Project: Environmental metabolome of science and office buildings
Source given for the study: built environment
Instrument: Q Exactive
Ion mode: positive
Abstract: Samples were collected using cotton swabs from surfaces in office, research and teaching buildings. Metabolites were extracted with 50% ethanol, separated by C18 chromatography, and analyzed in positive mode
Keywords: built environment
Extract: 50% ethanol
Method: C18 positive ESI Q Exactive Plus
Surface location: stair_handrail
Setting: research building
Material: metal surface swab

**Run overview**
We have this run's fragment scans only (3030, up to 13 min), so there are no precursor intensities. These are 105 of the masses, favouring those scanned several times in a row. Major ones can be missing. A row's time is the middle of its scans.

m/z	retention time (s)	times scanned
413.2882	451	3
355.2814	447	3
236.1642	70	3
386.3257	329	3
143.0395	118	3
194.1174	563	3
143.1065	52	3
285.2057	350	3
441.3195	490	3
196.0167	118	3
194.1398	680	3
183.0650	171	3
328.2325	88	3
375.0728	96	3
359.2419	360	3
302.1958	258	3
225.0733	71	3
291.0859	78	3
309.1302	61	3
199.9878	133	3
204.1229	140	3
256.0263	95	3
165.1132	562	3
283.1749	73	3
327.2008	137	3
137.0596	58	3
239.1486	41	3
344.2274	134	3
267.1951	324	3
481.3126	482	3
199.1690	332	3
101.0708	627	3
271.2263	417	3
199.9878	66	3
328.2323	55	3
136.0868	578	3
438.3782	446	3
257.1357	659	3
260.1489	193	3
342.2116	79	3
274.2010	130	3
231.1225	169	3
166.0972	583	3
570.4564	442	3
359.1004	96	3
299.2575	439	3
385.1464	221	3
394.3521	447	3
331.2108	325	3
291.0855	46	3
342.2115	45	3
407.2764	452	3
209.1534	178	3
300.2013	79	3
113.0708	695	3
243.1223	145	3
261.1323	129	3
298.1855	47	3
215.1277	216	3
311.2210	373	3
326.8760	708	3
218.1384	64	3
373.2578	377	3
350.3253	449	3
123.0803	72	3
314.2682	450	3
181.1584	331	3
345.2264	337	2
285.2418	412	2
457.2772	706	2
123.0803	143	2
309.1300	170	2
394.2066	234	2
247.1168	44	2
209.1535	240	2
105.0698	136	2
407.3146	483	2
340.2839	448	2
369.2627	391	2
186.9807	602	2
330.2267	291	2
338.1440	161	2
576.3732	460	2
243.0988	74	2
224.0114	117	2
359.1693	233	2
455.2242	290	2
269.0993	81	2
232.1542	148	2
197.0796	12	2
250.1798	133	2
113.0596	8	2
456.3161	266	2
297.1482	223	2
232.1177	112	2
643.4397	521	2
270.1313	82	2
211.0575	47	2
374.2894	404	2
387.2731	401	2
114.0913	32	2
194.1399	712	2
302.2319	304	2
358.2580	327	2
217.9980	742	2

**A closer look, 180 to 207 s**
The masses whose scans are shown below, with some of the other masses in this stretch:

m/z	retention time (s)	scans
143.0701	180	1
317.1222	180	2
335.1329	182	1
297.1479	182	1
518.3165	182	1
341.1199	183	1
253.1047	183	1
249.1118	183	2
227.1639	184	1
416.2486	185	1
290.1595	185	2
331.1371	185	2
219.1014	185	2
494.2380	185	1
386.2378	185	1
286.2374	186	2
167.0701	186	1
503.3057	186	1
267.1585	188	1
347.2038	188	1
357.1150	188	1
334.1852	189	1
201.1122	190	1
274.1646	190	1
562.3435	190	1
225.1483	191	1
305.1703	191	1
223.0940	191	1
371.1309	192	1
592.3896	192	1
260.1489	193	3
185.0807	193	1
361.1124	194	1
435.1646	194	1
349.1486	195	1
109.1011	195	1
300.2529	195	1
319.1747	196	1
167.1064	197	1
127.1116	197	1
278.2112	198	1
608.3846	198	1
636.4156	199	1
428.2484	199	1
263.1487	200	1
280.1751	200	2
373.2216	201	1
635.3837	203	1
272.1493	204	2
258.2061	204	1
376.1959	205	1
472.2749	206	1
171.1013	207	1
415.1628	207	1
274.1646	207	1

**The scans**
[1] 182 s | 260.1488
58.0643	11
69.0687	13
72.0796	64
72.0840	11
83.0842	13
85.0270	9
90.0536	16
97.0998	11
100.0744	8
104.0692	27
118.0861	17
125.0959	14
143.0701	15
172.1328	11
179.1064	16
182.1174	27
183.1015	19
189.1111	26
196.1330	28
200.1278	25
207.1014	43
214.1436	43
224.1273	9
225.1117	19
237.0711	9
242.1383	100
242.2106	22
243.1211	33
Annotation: Ion C12H22NO5+, likely [M+H]+ of C12H21NO5; structure open. Class: Carboxylic acids and derivatives.
Peak assignments: 58.0643 C3H8N+ | 118.0861 C5H12NO2+ | 125.0959 C8H13O+ | 143.0701 C7H11O3+ | 172.1328 C9H18NO2+ | 179.1064 C11H15O2+ | 182.1174 C10H16NO2+ | 183.1015 C10H15O3+ | 189.1111 C9H17O4+ | 196.1330 C11H18NO2+ | 200.1278 C10H18NO3+ | 207.1014 C12H15O3+ | 214.1436 C11H20NO3+ | 224.1273 C12H18NO3+ | 225.1117 C12H17O4+ | 242.1383 C12H20NO4+

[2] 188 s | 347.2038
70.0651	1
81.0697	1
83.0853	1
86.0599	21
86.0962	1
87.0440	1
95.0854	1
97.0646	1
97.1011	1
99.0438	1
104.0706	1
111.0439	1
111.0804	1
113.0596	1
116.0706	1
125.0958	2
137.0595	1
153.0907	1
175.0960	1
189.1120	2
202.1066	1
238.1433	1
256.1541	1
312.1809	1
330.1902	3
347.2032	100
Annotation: Tentative composition C15H32NaO7+. Another ion of the same compound would help confirm this.

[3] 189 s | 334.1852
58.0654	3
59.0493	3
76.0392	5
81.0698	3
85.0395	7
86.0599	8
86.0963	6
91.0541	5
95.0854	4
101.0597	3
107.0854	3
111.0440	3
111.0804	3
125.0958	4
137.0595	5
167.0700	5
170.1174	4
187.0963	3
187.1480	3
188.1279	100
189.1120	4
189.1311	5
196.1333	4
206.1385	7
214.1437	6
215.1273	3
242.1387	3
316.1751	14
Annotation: Ion C15H28NO7+, likely [M+H]+ of C15H27NO7; structure open.
Peak assignments: 76.0392 C2H6NO2+ | 86.0599 C4H8NO+ | 86.0963 C5H12N+ | 91.0541 C7H7+ | 95.0854 C7H11+ | 137.0595 C8H9O2+ | 167.0700 C9H11O3+ | 170.1174 C9H16NO2+ | 188.1279 C9H18NO3+ | 189.1120 C9H17O4+ | 196.1333 C11H18NO2+ | 206.1385 C9H20NO4+ | 214.1437 C11H20NO3+ | 316.1751 C15H26NO6+

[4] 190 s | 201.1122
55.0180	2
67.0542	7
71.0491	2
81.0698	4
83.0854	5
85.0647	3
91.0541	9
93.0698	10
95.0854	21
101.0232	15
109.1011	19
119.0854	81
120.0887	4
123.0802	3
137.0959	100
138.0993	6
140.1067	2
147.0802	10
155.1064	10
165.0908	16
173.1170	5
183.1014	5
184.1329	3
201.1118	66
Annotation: Ion formula C10H17O4+; adduct and structure open.
Peak assignments: 67.0542 C5H7+ | 83.0854 C6H11+ | 91.0541 C7H7+ | 93.0698 C7H9+ | 95.0854 C7H11+ | 101.0232 C4H5O3+ | 109.1011 C8H13+ | 119.0854 C9H11+ | 137.0959 C9H13O+ | 147.0802 C10H11O+ | 155.1064 C9H15O2+ | 165.0908 C10H13O2+ | 173.1170 C9H17O3+ | 183.1014 C10H15O3+ | 201.1118 C10H17O4+ (precursor)

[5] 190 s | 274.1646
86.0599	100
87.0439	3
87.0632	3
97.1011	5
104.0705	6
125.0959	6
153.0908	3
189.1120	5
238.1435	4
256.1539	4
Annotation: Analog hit: 3-hydroxynonanoyl GABA | CCCCCCC(O)CC(=O)NCCCC(=O)O | [M+H]+ | delta +13.9793 | +O -H2. That gives C13H23NO5 ([M+H]+). Probably CH2 oxidized to a carbonyl; the site is not known. The scaffold is a hypothesis.
Peak assignments: 86.0599 C4H8NO+ | 87.0439 C4H7O2+ | 97.1011 C7H13+ | 104.0705 C4H10NO2+ | 125.0959 C8H13O+ | 153.0908 C9H13O2+ | 238.1435 C13H20NO3+ | 256.1539 C13H22NO4+

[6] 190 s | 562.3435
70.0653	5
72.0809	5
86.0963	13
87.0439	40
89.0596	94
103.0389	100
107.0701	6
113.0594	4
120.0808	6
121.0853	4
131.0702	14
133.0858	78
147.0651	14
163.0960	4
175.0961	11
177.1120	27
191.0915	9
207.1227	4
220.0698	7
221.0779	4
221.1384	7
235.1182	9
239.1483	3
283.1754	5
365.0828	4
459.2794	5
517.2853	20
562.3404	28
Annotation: Ion C24H52NO13+, likely [M+NH4]+ of C24H48O13; structure open. Class: Carboxylic acids and derivatives.
Peak assignments: 87.0439 C4H7O2+ | 89.0596 C4H9O2+ | 103.0389 C4H7O3+ | 107.0701 C4H11O3+ | 113.0594 C6H9O2+ | 131.0702 C6H11O3+ | 133.0858 C6H13O3+ | 147.0651 C6H11O4+ | 175.0961 C8H15O4+ | 177.1120 C8H17O4+ | 191.0915 C8H15O5+ | 207.1227 C9H19O5+ | 221.1384 C10H21O5+ | 235.1182 C10H19O6+ | 283.1754 C12H27O7+ | 459.2794 C20H43O11+ | 517.2853 C22H45O13+ | 562.3404 C24H52NO13+ (precursor)
Possible structures for C24H48O13 [M+NH4]+ (probability): 0.19 CCOC(=O)COCCOCCOCCOCCOCCOCCOCCOCCOCCOCCO (in silico) | 0.03 COC(=O)CCOCCOCCOCCOCCOCCOCCOCCOCCOCCOCCO | 0.78 not listed

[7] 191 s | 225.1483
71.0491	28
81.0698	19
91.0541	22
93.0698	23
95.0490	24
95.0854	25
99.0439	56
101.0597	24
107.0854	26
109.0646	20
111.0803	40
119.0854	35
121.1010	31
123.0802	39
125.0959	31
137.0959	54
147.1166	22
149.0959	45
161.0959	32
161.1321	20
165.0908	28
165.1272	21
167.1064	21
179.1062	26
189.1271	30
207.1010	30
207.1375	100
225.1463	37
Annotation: Ion C13H21O3+, likely [M+H]+ of C13H20O3; structure open.
Peak assignments: 71.0491 C4H7O+ | 81.0698 C6H9+ | 91.0541 C7H7+ | 93.0698 C7H9+ | 95.0490 C6H7O+ | 95.0854 C7H11+ | 99.0439 C5H7O2+ | 101.0597 C5H9O2+ | 107.0854 C8H11+ | 109.0646 C7H9O+ | 111.0803 C7H11O+ | 119.0854 C9H11+ | 121.1010 C9H13+ | 123.0802 C8H11O+ | 125.0959 C8H13O+ | 137.0959 C9H13O+ | 147.1166 C11H15+ | 149.0959 C10H13O+ | 161.0959 C11H13O+ | 161.1321 C12H17+ | 165.0908 C10H13O2+ | 165.1272 C11H17O+ | 167.1064 C10H15O2+ | 179.1062 C11H15O2+ | 189.1271 C13H17O+ | 207.1375 C13H19O2+ | 225.1463 C13H21O3+ (precursor)

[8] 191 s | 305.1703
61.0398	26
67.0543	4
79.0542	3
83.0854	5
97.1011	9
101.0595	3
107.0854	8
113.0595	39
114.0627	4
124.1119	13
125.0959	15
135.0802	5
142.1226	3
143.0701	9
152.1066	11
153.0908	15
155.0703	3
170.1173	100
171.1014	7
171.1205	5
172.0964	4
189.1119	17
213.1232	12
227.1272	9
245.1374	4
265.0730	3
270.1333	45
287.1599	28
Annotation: Ion C13H25N2O6+, likely [M+H]+ of C13H24N2O6; structure open.
Peak assignments: 83.0854 C6H11+ | 97.1011 C7H13+ | 107.0854 C8H11+ | 113.0595 C6H9O2+ | 124.1119 C8H14N+ | 125.0959 C8H13O+ | 135.0802 C9H11O+ | 143.0701 C7H11O3+ | 152.1066 C9H14NO+ | 153.0908 C9H13O2+ | 170.1173 C9H16NO2+ | 171.1014 C9H15O3+ | 189.1119 C9H17O4+ | 213.1232 C10H17N2O3+ | 227.1272 C12H19O4+ | 245.1374 C12H21O5+ | 270.1333 C13H20NO5+ | 287.1599 C13H23N2O5+

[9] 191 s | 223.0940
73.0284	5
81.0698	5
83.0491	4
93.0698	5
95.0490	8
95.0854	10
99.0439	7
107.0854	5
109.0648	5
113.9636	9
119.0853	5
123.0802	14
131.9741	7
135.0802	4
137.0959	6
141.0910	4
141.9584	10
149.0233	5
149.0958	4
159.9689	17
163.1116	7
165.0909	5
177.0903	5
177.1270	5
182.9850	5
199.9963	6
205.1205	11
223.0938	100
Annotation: Ion formula C10H16NaO4+; adduct and structure open. Another ion of the same compound would help confirm this.
Peak assignments: 73.0284 C3H5O2+ | 81.0698 C6H9+ | 83.0491 C5H7O+ | 93.0698 C7H9+ | 95.0490 C6H7O+ | 95.0854 C7H11+ | 99.0439 C5H7O2+ | 107.0854 C8H11+ | 109.0648 C7H9O+ | 119.0853 C9H11+ | 123.0802 C8H11O+ | 135.0802 C9H11O+ | 137.0959 C9H13O+ | 141.0910 C8H13O2+ | 149.0958 C10H13O+ | 165.0909 C10H13O2+ | 223.0938 C10H16NaO4+ (precursor)

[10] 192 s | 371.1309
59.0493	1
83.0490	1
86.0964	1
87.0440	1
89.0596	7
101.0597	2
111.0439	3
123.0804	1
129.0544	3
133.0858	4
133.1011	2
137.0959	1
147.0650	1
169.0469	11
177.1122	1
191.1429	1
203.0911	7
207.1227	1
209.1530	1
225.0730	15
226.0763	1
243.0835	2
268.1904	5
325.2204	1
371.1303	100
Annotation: Tentatively O=C(O)CCCCC(=O)OCC(CO)OC(=O)CCCCC(=O)O or a related isomer (C15H24O9, [M+Na]+).
Peak assignments: 59.0493 C3H7O+ | 83.0490 C5H7O+ | 87.0440 C4H7O2+ | 89.0596 C4H9O2+ | 101.0597 C5H9O2+ | 111.0439 C6H7O2+ | 123.0804 C8H11O+ | 129.0544 C6H9O3+ | 133.0858 C6H13O3+ | 133.1011 C10H13+ | 137.0959 C9H13O+ | 147.0650 C6H11O4+ | 169.0469 C6H10NaO4+ | 177.1122 C8H17O4+ | 191.1429 C13H19O+ | 203.0911 C9H15O5+ | 225.0730 C9H14NaO5+ | 243.0835 C9H16NaO6+ | 371.1303 C15H24NaO9+ (precursor)
Possible structures for C15H24O9 [M+Na]+ (probability): 0.26 O=C(O)CCCCC(=O)OCC(CO)OC(=O)CCCCC(=O)O | 0.74 not listed

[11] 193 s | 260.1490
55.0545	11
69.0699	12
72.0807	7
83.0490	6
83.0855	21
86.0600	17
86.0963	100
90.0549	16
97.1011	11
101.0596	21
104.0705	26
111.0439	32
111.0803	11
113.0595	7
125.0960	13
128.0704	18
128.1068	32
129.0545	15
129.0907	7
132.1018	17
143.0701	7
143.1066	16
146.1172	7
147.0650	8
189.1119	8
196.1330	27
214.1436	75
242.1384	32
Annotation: Ion C12H22NO5+, likely [M+H]+ of C12H21NO5; structure open. Class: Carboxylic acids and derivatives.
Peak assignments: 55.0545 C4H7+ | 69.0699 C5H9+ | 72.0807 C4H10N+ | 83.0490 C5H7O+ | 83.0855 C6H11+ | 86.0600 C4H8NO+ | 86.0963 C5H12N+ | 90.0549 C3H8NO2+ | 97.1011 C7H13+ | 101.0596 C5H9O2+ | 104.0705 C4H10NO2+ | 111.0439 C6H7O2+ | 111.0803 C7H11O+ | 113.0595 C6H9O2+ | 125.0960 C8H13O+ | 128.0704 C6H10NO2+ | 128.1068 C7H14NO+ | 129.0545 C6H9O3+ | 129.0907 C7H13O2+ | 132.1018 C6H14NO2+ | 143.0701 C7H11O3+ | 143.1066 C8H15O2+ | 146.1172 C7H16NO2+ | 147.0650 C6H11O4+ | 189.1119 C9H17O4+ | 196.1330 C11H18NO2+ | 214.1436 C11H20NO3+ | 242.1384 C12H20NO4+
Possible structures for C12H21NO5 [M+H]+ (probability): 0.13 CCC(C)C(NC(=O)CCCCC(=O)O)C(=O)O (in silico) | 0.05 6-[(1-carboxy-3-methylbutyl)amino]-6-oxohexanoic acid, CC(C)CC(NC(=O)CCCCC(=O)O)C(=O)O (in silico) | 0.04 CC(NC(=O)CCCCCCCC(=O)O)C(=O)O (in silico) | 0.78 not listed

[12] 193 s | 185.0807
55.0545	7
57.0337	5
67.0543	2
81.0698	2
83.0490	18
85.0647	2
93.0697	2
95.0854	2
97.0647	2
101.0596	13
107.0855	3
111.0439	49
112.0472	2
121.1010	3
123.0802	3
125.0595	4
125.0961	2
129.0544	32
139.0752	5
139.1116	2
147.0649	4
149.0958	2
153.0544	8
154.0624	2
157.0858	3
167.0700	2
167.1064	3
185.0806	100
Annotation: Ion formula C9H13O4+; adduct and structure open.
Peak assignments: 55.0545 C4H7+ | 57.0337 C3H5O+ | 81.0698 C6H9+ | 83.0490 C5H7O+ | 93.0697 C7H9+ | 101.0596 C5H9O2+ | 107.0855 C8H11+ | 111.0439 C6H7O2+ | 123.0802 C8H11O+ | 125.0595 C7H9O2+ | 129.0544 C6H9O3+ | 139.0752 C8H11O2+ | 147.0649 C6H11O4+ | 153.0544 C8H9O3+ | 157.0858 C8H13O3+ | 185.0806 C9H13O4+ (precursor)

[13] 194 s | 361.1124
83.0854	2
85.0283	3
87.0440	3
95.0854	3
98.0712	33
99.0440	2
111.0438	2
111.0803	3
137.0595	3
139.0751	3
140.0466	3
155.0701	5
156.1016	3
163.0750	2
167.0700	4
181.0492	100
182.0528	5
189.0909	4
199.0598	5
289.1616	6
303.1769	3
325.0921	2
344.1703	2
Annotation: Ion C15H21O10+, likely [M+H]+ of C15H20O10; structure open.
Peak assignments: 155.0701 C8H11O3+ | 181.0492 C9H9O4+ | 189.0909 C12H13O2+ | 199.0598 C9H11O5+
Possible structures for C15H20O10 [M+H]+ (probability): 0.31 COc1cc(C(=O)OCC2OC(O)C(O)C(O)C2O)cc(OC)c1O | 0.03 COc1cc(C(=O)OC2C(O)OC(CO)C(O)C2O)cc(OC)c1O | 0.66 not listed

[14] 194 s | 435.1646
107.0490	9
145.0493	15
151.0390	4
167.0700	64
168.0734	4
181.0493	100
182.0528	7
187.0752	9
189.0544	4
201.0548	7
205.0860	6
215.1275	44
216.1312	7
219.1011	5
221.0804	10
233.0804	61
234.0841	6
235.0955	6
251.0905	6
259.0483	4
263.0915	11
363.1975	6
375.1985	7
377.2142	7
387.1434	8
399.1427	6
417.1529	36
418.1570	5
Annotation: Ion C22H27O9+, likely [M+H]+ of C22H26O9; structure open. Class: Furanoid lignans.
Peak assignments: 107.0490 C7H7O+ | 145.0493 C6H9O4+ | 151.0390 C8H7O3+ | 167.0700 C9H11O3+ | 181.0493 C9H9O4+ | 187.0752 C12H11O2+ | 189.0544 C11H9O3+ | 201.0548 C12H9O3+ | 205.0860 C12H13O3+ | 215.1275 C11H19O4+ | 219.1011 C13H15O3+ | 221.0804 C12H13O4+ | 233.0804 C13H13O4+ | 235.0955 C13H15O4+ | 251.0905 C13H15O5+ | 263.0915 C14H15O5+ | 387.1434 C21H23O7+ | 399.1427 C22H23O7+ | 417.1529 C22H25O8+
Possible structures for C22H26O9 [M+H]+ (probability): 0.49 Ciwujiatone, COc1cc(C(=O)C2COC(c3cc(OC)c(O)c(OC)c3)C2CO)cc(OC)c1O | 0.51 not listed

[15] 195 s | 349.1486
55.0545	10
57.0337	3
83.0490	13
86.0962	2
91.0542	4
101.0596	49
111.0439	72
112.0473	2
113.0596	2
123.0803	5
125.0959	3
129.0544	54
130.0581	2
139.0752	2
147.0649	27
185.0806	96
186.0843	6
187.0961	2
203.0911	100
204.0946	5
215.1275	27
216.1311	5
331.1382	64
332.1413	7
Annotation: Comes out with scan 10, and together they fit one molecule, C15H24O9, as [M+Na]+ there and [M+H]+ here. So this ion is probably C15H25O9+.
Peak assignments: 55.0545 C4H7+ | 83.0490 C5H7O+ | 91.0542 C7H7+ | 101.0596 C5H9O2+ | 111.0439 C6H7O2+ | 123.0803 C8H11O+ | 129.0544 C6H9O3+ | 147.0649 C6H11O4+ | 185.0806 C9H13O4+ | 203.0911 C9H15O5+ | 215.1275 C11H19O4+ | 331.1382 C15H23O8+

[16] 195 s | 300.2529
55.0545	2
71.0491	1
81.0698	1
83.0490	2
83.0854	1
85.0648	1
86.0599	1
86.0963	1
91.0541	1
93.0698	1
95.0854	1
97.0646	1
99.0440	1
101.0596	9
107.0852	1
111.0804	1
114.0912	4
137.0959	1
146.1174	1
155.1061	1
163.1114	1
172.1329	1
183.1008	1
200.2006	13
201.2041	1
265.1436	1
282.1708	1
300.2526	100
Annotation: Ion formula C17H34NO3+; adduct and structure open.
Peak assignments: 55.0545 C4H7+ | 71.0491 C4H7O+ | 81.0698 C6H9+ | 83.0490 C5H7O+ | 83.0854 C6H11+ | 85.0648 C5H9O+ | 86.0599 C4H8NO+ | 86.0963 C5H12N+ | 91.0541 C7H7+ | 93.0698 C7H9+ | 95.0854 C7H11+ | 97.0646 C6H9O+ | 99.0440 C5H7O2+ | 101.0596 C5H9O2+ | 107.0852 C8H11+ | 111.0804 C7H11O+ | 114.0912 C6H12NO+ | 137.0959 C9H13O+ | 146.1174 C7H16NO2+ | 155.1061 C9H15O2+ | 163.1114 C11H15O+ | 172.1329 C9H18NO2+ | 200.2006 C12H26NO+ | 300.2526 C17H34NO3+ (precursor)
Possible structures for C17H34NO3 [M]+ (probability): 0.07 3-carboxybutyl-diethyl-[(Z)-2-hydroxyoct-1-enyl]azanium, CCCCCCC(O)=C[N+](CC)(CC)CCC(C)C(=O)O | 0.04 CC(=O)CCCCCCCC[N+](C)(C)CCCCC(=O)O (in silico) | 0.89 not listed

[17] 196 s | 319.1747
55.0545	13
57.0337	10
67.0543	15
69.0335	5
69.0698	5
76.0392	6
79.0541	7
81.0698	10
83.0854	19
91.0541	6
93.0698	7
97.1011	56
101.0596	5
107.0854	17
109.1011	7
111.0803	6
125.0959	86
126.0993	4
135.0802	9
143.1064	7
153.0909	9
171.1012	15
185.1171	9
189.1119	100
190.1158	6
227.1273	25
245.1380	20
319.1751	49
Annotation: Ion C15H27O7+, likely [M+H]+ of C15H26O7; structure open.
Peak assignments: 55.0545 C4H7+ | 57.0337 C3H5O+ | 67.0543 C5H7+ | 69.0335 C4H5O+ | 69.0698 C5H9+ | 79.0541 C6H7+ | 81.0698 C6H9+ | 83.0854 C6H11+ | 91.0541 C7H7+ | 93.0698 C7H9+ | 97.1011 C7H13+ | 101.0596 C5H9O2+ | 107.0854 C8H11+ | 109.1011 C8H13+ | 111.0803 C7H11O+ | 125.0959 C8H13O+ | 135.0802 C9H11O+ | 143.1064 C8H15O2+ | 153.0909 C9H13O2+ | 171.1012 C9H15O3+ | 185.1171 C10H17O3+ | 189.1119 C9H17O4+ | 227.1273 C12H19O4+ | 245.1380 C12H21O5+ | 319.1751 C15H27O7+ (precursor)

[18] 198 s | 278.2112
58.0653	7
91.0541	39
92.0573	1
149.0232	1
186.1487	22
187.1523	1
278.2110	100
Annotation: Ion C17H28NO2+, likely [M]+ of C17H28NO2; structure open. Class: Benzene and substituted derivatives.
Peak assignments: 58.0653 C3H8N+ | 91.0541 C7H7+ | 186.1487 C10H20NO2+ | 278.2110 C17H28NO2+ (precursor)
Possible structures for C17H28NO2 [M]+ (probability): 0.24 C[N+](C)(CCCCCCCC(=O)O)Cc1ccccc1 (in silico) | 0.76 not listed

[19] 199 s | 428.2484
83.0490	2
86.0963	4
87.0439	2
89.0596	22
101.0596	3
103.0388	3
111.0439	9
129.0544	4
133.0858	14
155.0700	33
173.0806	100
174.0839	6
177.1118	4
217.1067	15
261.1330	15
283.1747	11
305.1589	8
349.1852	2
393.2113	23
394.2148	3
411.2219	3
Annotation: Ion C18H38NO10+, likely [M+NH4]+ of C18H34O10; structure open.
Peak assignments: 89.0596 C4H9O2+ | 111.0439 C6H7O2+ | 129.0544 C6H9O3+ | 133.0858 C6H13O3+ | 155.0700 C8H11O3+ | 173.0806 C8H13O4+ | 217.1067 C10H17O5+ | 283.1747 C12H27O7+ | 393.2113 C18H33O9+
Possible structures for C18H34O10 [M+NH4]+ (probability): 0.47 O=C(O)CCCCC(=O)OCCOCCOCCOCCOCCOCCO | 0.03 bis[2-[2-(2-hydroxyethoxy)ethoxy]ethyl] hexanedioate, O=C(CCCCC(=O)OCCOCCOCCO)OCCOCCOCCO | 0.50 not listed

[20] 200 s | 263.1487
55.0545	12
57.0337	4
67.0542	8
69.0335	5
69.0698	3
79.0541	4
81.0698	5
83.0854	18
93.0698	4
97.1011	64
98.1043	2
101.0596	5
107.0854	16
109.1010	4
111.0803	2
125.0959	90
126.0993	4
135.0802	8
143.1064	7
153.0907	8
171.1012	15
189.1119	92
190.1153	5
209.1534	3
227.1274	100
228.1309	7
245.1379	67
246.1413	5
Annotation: Level 3: C12H22O6 | [M+H]+ | MG 9:1;O2 or isomer. Class: monoacylglycerol.
Peak assignments: 55.0545 C4H7+ | 57.0337 C3H5O+ | 67.0542 C5H7+ | 69.0335 C4H5O+ | 69.0698 C5H9+ | 79.0541 C6H7+ | 81.0698 C6H9+ | 83.0854 C6H11+ | 93.0698 C7H9+ | 97.1011 C7H13+ | 107.0854 C8H11+ | 109.1010 C8H13+ | 111.0803 C7H11O+ | 125.0959 C8H13O+ | 135.0802 C9H11O+ | 143.1064 C8H15O2+ | 153.0907 C9H13O2+ | 171.1012 C9H15O3+ | 189.1119 C9H17O4+ | 227.1274 C12H19O4+ | 245.1379 C12H21O5+

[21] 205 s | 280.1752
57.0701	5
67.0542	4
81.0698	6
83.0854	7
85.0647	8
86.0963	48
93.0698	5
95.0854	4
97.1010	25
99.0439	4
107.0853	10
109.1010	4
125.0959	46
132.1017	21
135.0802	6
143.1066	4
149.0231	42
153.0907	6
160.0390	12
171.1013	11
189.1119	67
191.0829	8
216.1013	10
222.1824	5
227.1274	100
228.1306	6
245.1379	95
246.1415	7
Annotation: Comes out with scan 20, and together they fit one molecule, C12H22O6, as [M+H]+ there and [M+NH4]+ here. So this ion is probably C12H26NO6+.
Peak assignments: 57.0701 C4H9+ | 67.0542 C5H7+ | 81.0698 C6H9+ | 83.0854 C6H11+ | 85.0647 C5H9O+ | 93.0698 C7H9+ | 95.0854 C7H11+ | 97.1010 C7H13+ | 99.0439 C5H7O2+ | 107.0853 C8H11+ | 109.1010 C8H13+ | 125.0959 C8H13O+ | 135.0802 C9H11O+ | 143.1066 C8H15O2+ | 153.0907 C9H13O2+ | 171.1013 C9H15O3+ | 189.1119 C9H17O4+ | 227.1274 C12H19O4+ | 245.1379 C12H21O5+

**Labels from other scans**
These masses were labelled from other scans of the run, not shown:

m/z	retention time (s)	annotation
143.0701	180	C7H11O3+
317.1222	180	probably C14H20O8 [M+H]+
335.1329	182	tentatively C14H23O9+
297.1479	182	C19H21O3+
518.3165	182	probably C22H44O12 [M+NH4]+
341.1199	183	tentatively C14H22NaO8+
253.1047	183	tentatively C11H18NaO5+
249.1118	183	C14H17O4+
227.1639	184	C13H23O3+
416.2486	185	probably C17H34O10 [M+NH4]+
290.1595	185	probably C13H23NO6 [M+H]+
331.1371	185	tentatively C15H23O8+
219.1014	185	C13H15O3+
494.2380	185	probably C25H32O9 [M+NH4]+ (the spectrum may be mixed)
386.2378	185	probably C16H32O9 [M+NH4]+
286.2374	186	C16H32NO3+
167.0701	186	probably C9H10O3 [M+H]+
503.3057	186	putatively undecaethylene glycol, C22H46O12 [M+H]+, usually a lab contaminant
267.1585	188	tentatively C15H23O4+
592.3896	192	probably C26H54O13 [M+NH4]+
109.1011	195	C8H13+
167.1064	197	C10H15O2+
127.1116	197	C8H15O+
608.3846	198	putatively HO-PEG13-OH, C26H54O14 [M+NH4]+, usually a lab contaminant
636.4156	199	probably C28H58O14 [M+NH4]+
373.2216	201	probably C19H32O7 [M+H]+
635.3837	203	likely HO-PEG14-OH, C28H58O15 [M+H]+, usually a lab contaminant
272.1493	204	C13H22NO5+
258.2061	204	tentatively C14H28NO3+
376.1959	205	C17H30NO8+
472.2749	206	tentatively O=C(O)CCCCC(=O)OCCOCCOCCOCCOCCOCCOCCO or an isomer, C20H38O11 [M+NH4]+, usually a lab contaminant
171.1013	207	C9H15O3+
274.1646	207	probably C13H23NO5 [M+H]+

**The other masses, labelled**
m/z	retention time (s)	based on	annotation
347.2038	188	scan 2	tentatively C15H32NaO7+
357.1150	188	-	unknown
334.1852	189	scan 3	probably C15H27NO7 [M+H]+
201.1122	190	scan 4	C10H17O4+
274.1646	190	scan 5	probably C13H23NO5 [M+H]+
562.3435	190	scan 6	probably C24H48O13 [M+NH4]+
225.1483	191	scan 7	probably C13H20O3 [M+H]+
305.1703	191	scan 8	probably C13H24N2O6 [M+H]+
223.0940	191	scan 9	probably C10H16NaO4+
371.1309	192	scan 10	tentatively O=C(O)CCCCC(=O)OCC(CO)OC(=O)CCCCC(=O)O or an isomer, C15H24O9 [M+Na]+
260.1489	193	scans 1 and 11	probably C12H21NO5 [M+H]+
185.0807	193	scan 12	C9H13O4+
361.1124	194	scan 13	probably C15H20O10 [M+H]+
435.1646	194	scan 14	probably C22H26O9 [M+H]+
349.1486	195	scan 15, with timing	probably [M+H]+ of the molecule that gives 371.1309 (tentatively O=C(O)CCCCC(=O)OCC(CO)OC(=O)CCCCC(=O)O or an isomer)
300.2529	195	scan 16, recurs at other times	C17H34NO3+ (perhaps background, or a peak's tail)
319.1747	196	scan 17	probably C15H26O7 [M+H]+
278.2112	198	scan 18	probably C17H28NO2 [M]+
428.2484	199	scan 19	probably C18H34O10 [M+NH4]+
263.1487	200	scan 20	tentatively MG 9:1;O2 or an isomer, C12H22O6 [M+H]+
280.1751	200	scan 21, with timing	probably [M+NH4]+ of the molecule that gives 263.1487 (tentatively MG 9:1;O2 or an isomer)
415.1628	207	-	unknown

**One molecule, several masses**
- At 192 s, 2 masses probably come from one molecule, tentatively O=C(O)CCCCC(=O)OCC(CO)OC(=O)CCCCC(=O)O or an isomer (C15H24O9): 371.1309 [M+Na]+ and 349.1486 [M+H]+.
- At 200 s, 2 masses probably come from one molecule, tentatively MG 9:1;O2 or an isomer (C12H22O6): 263.1487 [M+H]+ and 280.1751 [M+NH4]+.